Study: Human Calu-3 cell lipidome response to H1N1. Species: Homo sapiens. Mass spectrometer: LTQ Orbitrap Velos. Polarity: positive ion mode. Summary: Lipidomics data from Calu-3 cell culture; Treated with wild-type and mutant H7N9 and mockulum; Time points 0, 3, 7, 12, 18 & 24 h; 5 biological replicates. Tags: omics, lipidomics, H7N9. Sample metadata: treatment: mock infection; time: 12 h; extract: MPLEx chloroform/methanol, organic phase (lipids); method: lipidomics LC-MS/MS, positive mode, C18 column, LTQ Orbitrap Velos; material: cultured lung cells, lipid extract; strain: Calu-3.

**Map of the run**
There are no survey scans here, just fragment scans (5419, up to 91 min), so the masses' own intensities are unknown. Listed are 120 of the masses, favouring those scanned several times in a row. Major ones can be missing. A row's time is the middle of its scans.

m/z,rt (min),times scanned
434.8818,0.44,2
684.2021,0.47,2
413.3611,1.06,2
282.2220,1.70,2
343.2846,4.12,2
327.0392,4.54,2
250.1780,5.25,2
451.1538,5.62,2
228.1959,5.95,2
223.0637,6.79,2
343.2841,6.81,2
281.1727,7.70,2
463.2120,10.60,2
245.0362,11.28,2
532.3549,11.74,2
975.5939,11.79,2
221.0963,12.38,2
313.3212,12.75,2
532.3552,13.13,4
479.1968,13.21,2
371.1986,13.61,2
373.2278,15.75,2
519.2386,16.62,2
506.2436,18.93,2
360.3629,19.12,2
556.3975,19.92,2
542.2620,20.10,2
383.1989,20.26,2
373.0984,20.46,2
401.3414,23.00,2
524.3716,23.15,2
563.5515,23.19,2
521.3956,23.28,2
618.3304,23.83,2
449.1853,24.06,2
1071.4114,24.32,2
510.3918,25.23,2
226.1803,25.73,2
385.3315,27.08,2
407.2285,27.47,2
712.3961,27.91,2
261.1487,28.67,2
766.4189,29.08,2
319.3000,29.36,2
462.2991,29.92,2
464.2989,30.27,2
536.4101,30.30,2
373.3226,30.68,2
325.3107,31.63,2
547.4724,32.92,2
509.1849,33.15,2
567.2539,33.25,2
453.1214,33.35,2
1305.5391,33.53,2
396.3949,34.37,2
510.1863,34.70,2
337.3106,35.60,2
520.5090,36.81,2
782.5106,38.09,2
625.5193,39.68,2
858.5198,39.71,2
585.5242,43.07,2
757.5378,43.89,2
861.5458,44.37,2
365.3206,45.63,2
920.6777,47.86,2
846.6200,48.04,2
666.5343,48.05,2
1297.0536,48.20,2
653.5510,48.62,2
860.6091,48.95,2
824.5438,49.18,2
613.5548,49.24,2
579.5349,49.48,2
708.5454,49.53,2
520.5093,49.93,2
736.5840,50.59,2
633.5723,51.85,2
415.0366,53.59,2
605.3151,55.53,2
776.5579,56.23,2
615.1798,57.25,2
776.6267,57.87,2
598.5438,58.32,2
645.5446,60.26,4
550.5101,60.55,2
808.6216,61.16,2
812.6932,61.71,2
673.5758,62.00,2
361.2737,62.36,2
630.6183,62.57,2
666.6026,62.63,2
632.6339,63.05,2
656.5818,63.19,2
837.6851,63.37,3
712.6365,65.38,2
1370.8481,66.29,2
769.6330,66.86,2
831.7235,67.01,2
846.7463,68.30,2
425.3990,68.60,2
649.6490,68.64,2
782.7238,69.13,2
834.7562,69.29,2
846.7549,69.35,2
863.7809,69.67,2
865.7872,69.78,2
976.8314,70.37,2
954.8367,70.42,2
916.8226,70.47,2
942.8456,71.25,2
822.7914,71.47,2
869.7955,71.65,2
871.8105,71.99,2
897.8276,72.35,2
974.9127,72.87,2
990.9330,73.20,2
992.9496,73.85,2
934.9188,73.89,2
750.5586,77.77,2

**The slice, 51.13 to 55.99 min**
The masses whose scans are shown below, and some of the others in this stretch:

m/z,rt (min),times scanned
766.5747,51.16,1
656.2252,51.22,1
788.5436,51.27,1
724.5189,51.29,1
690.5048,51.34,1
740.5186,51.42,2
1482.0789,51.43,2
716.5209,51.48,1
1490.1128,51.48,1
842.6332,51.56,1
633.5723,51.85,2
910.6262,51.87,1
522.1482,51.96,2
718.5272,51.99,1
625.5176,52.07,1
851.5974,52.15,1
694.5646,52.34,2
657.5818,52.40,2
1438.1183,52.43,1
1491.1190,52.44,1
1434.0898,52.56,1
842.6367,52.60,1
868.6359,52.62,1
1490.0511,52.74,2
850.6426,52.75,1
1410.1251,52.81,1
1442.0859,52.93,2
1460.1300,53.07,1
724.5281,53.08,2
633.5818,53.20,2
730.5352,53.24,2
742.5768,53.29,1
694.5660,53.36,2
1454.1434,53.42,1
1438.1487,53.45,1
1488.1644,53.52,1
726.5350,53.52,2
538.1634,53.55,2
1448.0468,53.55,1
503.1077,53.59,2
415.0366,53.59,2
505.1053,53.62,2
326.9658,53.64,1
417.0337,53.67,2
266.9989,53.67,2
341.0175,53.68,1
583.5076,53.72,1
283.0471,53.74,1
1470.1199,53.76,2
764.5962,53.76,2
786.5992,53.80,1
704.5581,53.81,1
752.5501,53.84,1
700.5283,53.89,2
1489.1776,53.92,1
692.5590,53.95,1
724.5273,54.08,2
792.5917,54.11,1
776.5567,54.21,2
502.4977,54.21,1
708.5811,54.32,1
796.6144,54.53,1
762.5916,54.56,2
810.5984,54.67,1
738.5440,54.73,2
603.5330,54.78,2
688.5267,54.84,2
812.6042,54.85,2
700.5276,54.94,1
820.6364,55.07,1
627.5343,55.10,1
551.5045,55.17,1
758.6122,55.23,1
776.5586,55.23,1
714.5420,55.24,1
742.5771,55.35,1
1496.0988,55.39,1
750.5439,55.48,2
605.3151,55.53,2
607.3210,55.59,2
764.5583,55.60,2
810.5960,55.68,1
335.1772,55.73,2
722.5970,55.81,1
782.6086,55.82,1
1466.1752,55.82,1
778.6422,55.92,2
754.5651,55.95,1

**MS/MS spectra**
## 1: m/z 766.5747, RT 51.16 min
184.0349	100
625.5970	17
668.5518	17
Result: Tentative composition C44H81NO7P+. A better scan would help confirm this.

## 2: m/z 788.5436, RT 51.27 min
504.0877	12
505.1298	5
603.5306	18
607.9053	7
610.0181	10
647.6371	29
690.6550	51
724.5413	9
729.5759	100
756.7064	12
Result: Tentative composition C42H79NO10P+.

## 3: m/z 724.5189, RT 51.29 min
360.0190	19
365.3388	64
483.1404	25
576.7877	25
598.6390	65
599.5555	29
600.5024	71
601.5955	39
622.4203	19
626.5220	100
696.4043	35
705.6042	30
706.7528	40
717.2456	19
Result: Tentative composition C41H73NO7P+. What was isolated is the M+2 isotope of that ion.

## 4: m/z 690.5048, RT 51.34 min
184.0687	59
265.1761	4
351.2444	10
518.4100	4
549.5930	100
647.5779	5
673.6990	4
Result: Tentative composition C37H73NO8P+.

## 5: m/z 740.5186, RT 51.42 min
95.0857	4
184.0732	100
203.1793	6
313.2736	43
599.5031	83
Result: The ion is C41H75NO8P+. Estimated probability 1.00. Class: Glycerophospholipids.
Fragment ions:
  m/z 95.0857 C7H11+
  m/z 184.0732 C5H15NO4P+
  m/z 203.1793 C15H23+
  m/z 313.2736 C19H37O3+
  m/z 599.5031 C39H67O4+

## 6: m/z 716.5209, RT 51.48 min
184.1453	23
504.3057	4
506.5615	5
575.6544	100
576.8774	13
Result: Tentative composition C39H75NO8P+. Much of the strong signal is not assigned to this ion.

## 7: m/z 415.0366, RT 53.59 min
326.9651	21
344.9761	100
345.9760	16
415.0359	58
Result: Likely inorganic or metal-containing ion. Estimated probability 0.80.

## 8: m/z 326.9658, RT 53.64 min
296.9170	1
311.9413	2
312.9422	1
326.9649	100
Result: Likely inorganic or metal-containing ion. A better scan would help confirm this. Estimated probability 0.75.

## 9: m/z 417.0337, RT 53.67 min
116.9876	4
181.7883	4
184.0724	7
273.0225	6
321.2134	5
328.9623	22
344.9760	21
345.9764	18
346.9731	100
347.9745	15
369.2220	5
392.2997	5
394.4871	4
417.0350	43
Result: Likely inorganic or metal-containing ion. Estimated probability 0.80.

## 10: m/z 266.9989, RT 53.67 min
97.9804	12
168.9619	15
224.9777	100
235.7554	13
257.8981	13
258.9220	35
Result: Likely inorganic or metal-containing ion. A better scan would help confirm this. Estimated probability 0.78.

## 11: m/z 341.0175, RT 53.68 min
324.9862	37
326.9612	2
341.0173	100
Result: Likely inorganic or metal-containing ion. A better scan would help confirm this. Estimated probability 0.73.

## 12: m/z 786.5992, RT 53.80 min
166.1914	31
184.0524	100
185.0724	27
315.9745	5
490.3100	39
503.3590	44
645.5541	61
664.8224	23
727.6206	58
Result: Tentative composition C44H85NO8P+.

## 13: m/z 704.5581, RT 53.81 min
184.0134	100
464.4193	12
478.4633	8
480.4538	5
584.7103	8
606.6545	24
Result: Tentative composition C39H79NO7P+. A better scan would help confirm this. Estimated probability 0.72.
Fragment ions:
  m/z 478.4633 C31H60NO2+

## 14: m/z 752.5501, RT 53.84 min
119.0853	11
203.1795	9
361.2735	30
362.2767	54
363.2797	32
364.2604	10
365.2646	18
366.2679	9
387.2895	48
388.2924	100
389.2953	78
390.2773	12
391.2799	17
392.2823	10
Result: Tentative composition C43H77NO7P+. What was isolated is the M+2 isotope of that ion. Estimated probability 0.75.

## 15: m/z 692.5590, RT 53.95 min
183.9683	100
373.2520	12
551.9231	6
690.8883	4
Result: Tentative composition C38H79NO7P+. A better scan would help confirm this. Much of the strong signal is not assigned to this ion.

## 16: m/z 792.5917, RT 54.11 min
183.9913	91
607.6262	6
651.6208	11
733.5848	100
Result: Tentative composition C46H83NO7P+. A better scan would help confirm this.

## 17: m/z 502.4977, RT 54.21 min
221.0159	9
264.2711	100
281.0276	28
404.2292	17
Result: Tentative composition C34H64NO+. This ion alone may not settle the call.

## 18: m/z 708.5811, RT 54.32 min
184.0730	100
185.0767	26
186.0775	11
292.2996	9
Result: Tentatively the lipid PC O-31:0 (C39H80NO7P, [M+H]+). What was isolated is the M+2 isotope of that ion. Estimated probability 0.61.

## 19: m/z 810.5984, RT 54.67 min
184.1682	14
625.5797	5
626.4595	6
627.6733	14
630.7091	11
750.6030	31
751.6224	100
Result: The ion is C46H85NO8P+. A better scan would help confirm this. Much of the strong signal is not assigned to this ion.

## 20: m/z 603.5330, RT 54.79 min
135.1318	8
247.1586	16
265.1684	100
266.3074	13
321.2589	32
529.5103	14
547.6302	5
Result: The ion is C39H71O4+. A better scan would help confirm this.

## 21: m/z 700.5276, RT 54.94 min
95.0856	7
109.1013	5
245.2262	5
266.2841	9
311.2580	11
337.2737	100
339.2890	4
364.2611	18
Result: [M+H]+ of PE O-34:3, C39H74NO7P; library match, given at the level the spectrum supports. Sum composition; the individual chains are not resolved. Class: ether phosphatidylethanolamine.
Fragment ions:
  m/z 95.0856 C7H11+
  m/z 109.1013 C8H13+
  m/z 245.2262 C18H29+
  m/z 266.2841 C18H36N+
  m/z 311.2580 C19H35O3+
  m/z 337.2737 C21H37O3+
  m/z 339.2890 C21H39O3+
  m/z 364.2611 C18H39NO4P+

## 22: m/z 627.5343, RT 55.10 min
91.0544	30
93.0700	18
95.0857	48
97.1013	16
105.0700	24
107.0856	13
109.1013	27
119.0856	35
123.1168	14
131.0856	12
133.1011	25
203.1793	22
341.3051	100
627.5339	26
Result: C41H71O4+; most likely C41H72O5 as [M+H-H2O]+. No structure assigned. Estimated probability 0.95. Class: Glycerolipids.
Fragment ions:
  m/z 91.0544 C7H7+
  m/z 93.0700 C7H9+
  m/z 95.0857 C7H11+
  m/z 97.1013 C7H13+
  m/z 105.0700 C8H9+
  m/z 107.0856 C8H11+
  m/z 109.1013 C8H13+
  m/z 119.0856 C9H11+
  m/z 123.1168 C9H15+
  m/z 131.0856 C10H11+
  m/z 133.1011 C10H13+
  m/z 203.1793 C15H23+
  m/z 341.3051 C21H41O3+
  m/z 627.5339 precursor

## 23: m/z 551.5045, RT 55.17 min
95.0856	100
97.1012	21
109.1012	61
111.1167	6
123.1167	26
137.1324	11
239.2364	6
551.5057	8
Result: The ion is C35H67O4+. Estimated probability 1.00. Class: Glycerolipids.
Fragment ions:
  m/z 95.0856 C7H11+
  m/z 97.1012 C7H13+
  m/z 109.1012 C8H13+
  m/z 111.1167 C8H15+
  m/z 123.1167 C9H15+
  m/z 137.1324 C10H17+
  m/z 239.2364 C16H31O+
  m/z 551.5057 precursor

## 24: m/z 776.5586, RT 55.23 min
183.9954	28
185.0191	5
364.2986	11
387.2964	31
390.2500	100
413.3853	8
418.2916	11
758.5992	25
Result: Tentative composition C45H79NO7P+. A better scan would help confirm this.

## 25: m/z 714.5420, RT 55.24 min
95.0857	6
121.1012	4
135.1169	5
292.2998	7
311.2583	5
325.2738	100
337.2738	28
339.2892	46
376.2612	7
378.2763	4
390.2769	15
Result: C40H77NO7P+; most likely C40H76NO7P as [M+H]+. No structure assigned. Estimated probability 0.99. Class: Glycerophospholipids.
Fragment ions:
  m/z 95.0857 C7H11+
  m/z 121.1012 C9H13+
  m/z 135.1169 C10H15+
  m/z 292.2998 C20H38N+
  m/z 311.2583 C19H35O3+
  m/z 325.2738 C20H37O3+
  m/z 337.2738 C21H37O3+
  m/z 339.2892 C21H39O3+
  m/z 376.2612 C19H39NO4P+
  m/z 378.2763 C19H41NO4P+
  m/z 390.2769 C20H41NO4P+

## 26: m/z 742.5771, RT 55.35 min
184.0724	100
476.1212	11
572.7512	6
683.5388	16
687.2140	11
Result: Lipid: PC O-34:3 (C42H80NO7P, [M+H]+). Sum composition; the individual chains are not resolved.
Fragment ions:
  m/z 184.0724 C5H15NO4P+
  m/z 683.5388 C40H76O6P+

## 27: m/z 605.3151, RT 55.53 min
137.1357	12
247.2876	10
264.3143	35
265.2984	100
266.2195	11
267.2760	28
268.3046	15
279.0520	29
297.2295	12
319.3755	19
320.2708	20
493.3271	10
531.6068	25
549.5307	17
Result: The ion is C33H51O6P2+. A better scan would help confirm this.

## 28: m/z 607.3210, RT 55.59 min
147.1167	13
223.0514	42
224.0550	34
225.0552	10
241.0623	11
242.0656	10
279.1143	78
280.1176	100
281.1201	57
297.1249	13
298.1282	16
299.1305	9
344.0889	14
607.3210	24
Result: Tentative composition C33H51O6P2+. What was isolated is the M+2 isotope of that ion.

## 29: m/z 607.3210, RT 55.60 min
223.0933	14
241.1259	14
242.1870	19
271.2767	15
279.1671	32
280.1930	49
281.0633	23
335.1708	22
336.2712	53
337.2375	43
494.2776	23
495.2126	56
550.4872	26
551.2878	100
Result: Tentative composition C33H51O6P2+. What was isolated is the M+2 isotope of that ion.

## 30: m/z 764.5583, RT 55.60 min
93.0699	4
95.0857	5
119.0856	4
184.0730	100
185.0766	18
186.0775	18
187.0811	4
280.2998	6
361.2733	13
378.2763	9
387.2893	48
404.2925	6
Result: Level 3: PC O-36:6 | C44H78NO7P | [M+H]+. Only the total of carbons and double bonds is known.
Fragment ions:
  m/z 93.0699 C7H9+
  m/z 95.0857 C7H11+
  m/z 119.0856 C9H11+
  m/z 184.0730 C5H15NO4P+
  m/z 280.2998 C19H38N+
  m/z 361.2733 C23H37O3+
  m/z 378.2763 C19H41NO4P+
  m/z 387.2893 C25H39O3+
  m/z 404.2925 C21H43NO4P+

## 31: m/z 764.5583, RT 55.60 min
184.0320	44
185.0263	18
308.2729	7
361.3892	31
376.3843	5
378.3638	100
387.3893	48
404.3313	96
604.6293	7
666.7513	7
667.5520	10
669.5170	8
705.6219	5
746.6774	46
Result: Tentative composition C44H79NO7P+.

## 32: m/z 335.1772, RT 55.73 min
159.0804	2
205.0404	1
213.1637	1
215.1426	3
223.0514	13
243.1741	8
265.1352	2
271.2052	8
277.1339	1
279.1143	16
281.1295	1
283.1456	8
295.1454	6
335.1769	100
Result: Losses from the precursor: C4H8 to 279.1143. Ranked ion formulas (unconfirmed): C20H28ClO2+ 0.39. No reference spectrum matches.

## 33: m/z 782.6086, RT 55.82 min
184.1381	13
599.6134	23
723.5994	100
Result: Tentative composition C45H85NO7P+. A better scan would help confirm this.

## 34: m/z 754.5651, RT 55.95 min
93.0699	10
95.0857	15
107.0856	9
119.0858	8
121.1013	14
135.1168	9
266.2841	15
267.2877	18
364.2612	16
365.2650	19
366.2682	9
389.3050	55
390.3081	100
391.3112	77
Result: Small ions: 135.1168 C10H15+, 121.1013 C9H13+, 119.0858 C9H11+, 107.0856 C8H11+, 95.0857 C7H11+, 93.0699 C7H9+. No formula scored well. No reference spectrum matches.

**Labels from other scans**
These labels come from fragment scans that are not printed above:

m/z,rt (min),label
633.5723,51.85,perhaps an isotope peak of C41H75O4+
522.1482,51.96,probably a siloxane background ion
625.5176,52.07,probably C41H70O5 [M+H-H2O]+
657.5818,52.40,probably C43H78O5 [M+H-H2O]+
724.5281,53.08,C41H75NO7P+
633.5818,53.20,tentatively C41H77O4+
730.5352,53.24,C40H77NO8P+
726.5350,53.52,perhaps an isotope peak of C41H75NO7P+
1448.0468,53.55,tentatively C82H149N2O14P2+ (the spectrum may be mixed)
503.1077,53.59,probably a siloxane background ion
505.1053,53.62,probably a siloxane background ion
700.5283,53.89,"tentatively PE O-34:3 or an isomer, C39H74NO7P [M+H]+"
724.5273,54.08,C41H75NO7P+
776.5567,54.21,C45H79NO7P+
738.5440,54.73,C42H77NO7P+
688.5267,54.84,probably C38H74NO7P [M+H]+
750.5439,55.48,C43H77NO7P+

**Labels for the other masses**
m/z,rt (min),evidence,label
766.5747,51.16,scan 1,tentatively C44H81NO7P+
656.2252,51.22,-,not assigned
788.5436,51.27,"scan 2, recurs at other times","tentatively C42H79NO10P+ (perhaps background, or a peak's tail)"
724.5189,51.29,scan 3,perhaps an isotope peak of C41H73NO7P+
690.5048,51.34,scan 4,tentatively C37H73NO8P+
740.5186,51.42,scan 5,C41H75NO8P+
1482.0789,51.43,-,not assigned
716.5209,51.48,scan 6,tentatively C39H75NO8P+ (the spectrum may be mixed)
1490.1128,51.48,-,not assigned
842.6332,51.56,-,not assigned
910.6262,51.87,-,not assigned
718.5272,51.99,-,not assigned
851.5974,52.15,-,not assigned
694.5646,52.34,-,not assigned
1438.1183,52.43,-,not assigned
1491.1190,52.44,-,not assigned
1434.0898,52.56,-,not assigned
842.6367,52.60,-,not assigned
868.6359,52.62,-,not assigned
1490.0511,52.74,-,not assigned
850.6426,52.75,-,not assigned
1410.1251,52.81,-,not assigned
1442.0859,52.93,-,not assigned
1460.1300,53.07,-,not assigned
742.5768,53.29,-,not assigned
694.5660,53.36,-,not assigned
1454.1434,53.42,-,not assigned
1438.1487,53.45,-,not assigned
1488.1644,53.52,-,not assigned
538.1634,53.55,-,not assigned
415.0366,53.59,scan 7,probably an inorganic or metal-containing ion
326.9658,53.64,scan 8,probably an inorganic or metal-containing ion
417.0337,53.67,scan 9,probably an inorganic or metal-containing ion
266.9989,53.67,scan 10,probably an inorganic or metal-containing ion
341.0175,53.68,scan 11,probably an inorganic or metal-containing ion
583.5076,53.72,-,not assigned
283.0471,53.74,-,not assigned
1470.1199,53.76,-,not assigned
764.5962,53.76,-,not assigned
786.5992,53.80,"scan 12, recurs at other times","tentatively C44H85NO8P+ (perhaps background, or a peak's tail)"
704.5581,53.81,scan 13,tentatively C39H79NO7P+
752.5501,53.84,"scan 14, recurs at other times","perhaps an isotope peak of C43H77NO7P+ (perhaps background, or a peak's tail)"
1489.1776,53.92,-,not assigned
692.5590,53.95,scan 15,tentatively C38H79NO7P+ (the spectrum may be mixed)
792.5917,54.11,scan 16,tentatively C46H83NO7P+
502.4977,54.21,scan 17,tentatively C34H64NO+
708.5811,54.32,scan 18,perhaps an isotope peak of C39H81NO7P+
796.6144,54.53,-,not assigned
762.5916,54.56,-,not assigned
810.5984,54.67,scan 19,probably C46H85NO8P+ (the spectrum may be mixed)
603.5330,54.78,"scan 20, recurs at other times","probably C39H71O4+ (perhaps background, or a peak's tail)"
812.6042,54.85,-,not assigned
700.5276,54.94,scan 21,"putatively PE O-34:3, C39H74NO7P [M+H]+"
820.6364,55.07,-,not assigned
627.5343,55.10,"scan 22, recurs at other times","probably C41H72O5 [M+H-H2O]+ (perhaps background, or a peak's tail)"
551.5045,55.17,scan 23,C35H67O4+
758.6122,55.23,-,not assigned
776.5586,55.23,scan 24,tentatively C45H79NO7P+
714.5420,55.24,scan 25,probably C40H76NO7P [M+H]+
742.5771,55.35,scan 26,"PC O-34:3, C42H80NO7P [M+H]+"
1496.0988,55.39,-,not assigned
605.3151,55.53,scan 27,probably C33H51O6P2+
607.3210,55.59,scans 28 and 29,perhaps an isotope peak of C33H51O6P2+
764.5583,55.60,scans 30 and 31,"PC O-36:6, C44H78NO7P [M+H]+"
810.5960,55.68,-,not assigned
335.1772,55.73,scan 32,not assigned
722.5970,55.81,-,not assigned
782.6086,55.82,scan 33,tentatively C45H85NO7P+
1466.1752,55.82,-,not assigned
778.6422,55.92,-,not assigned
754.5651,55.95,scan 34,not assigned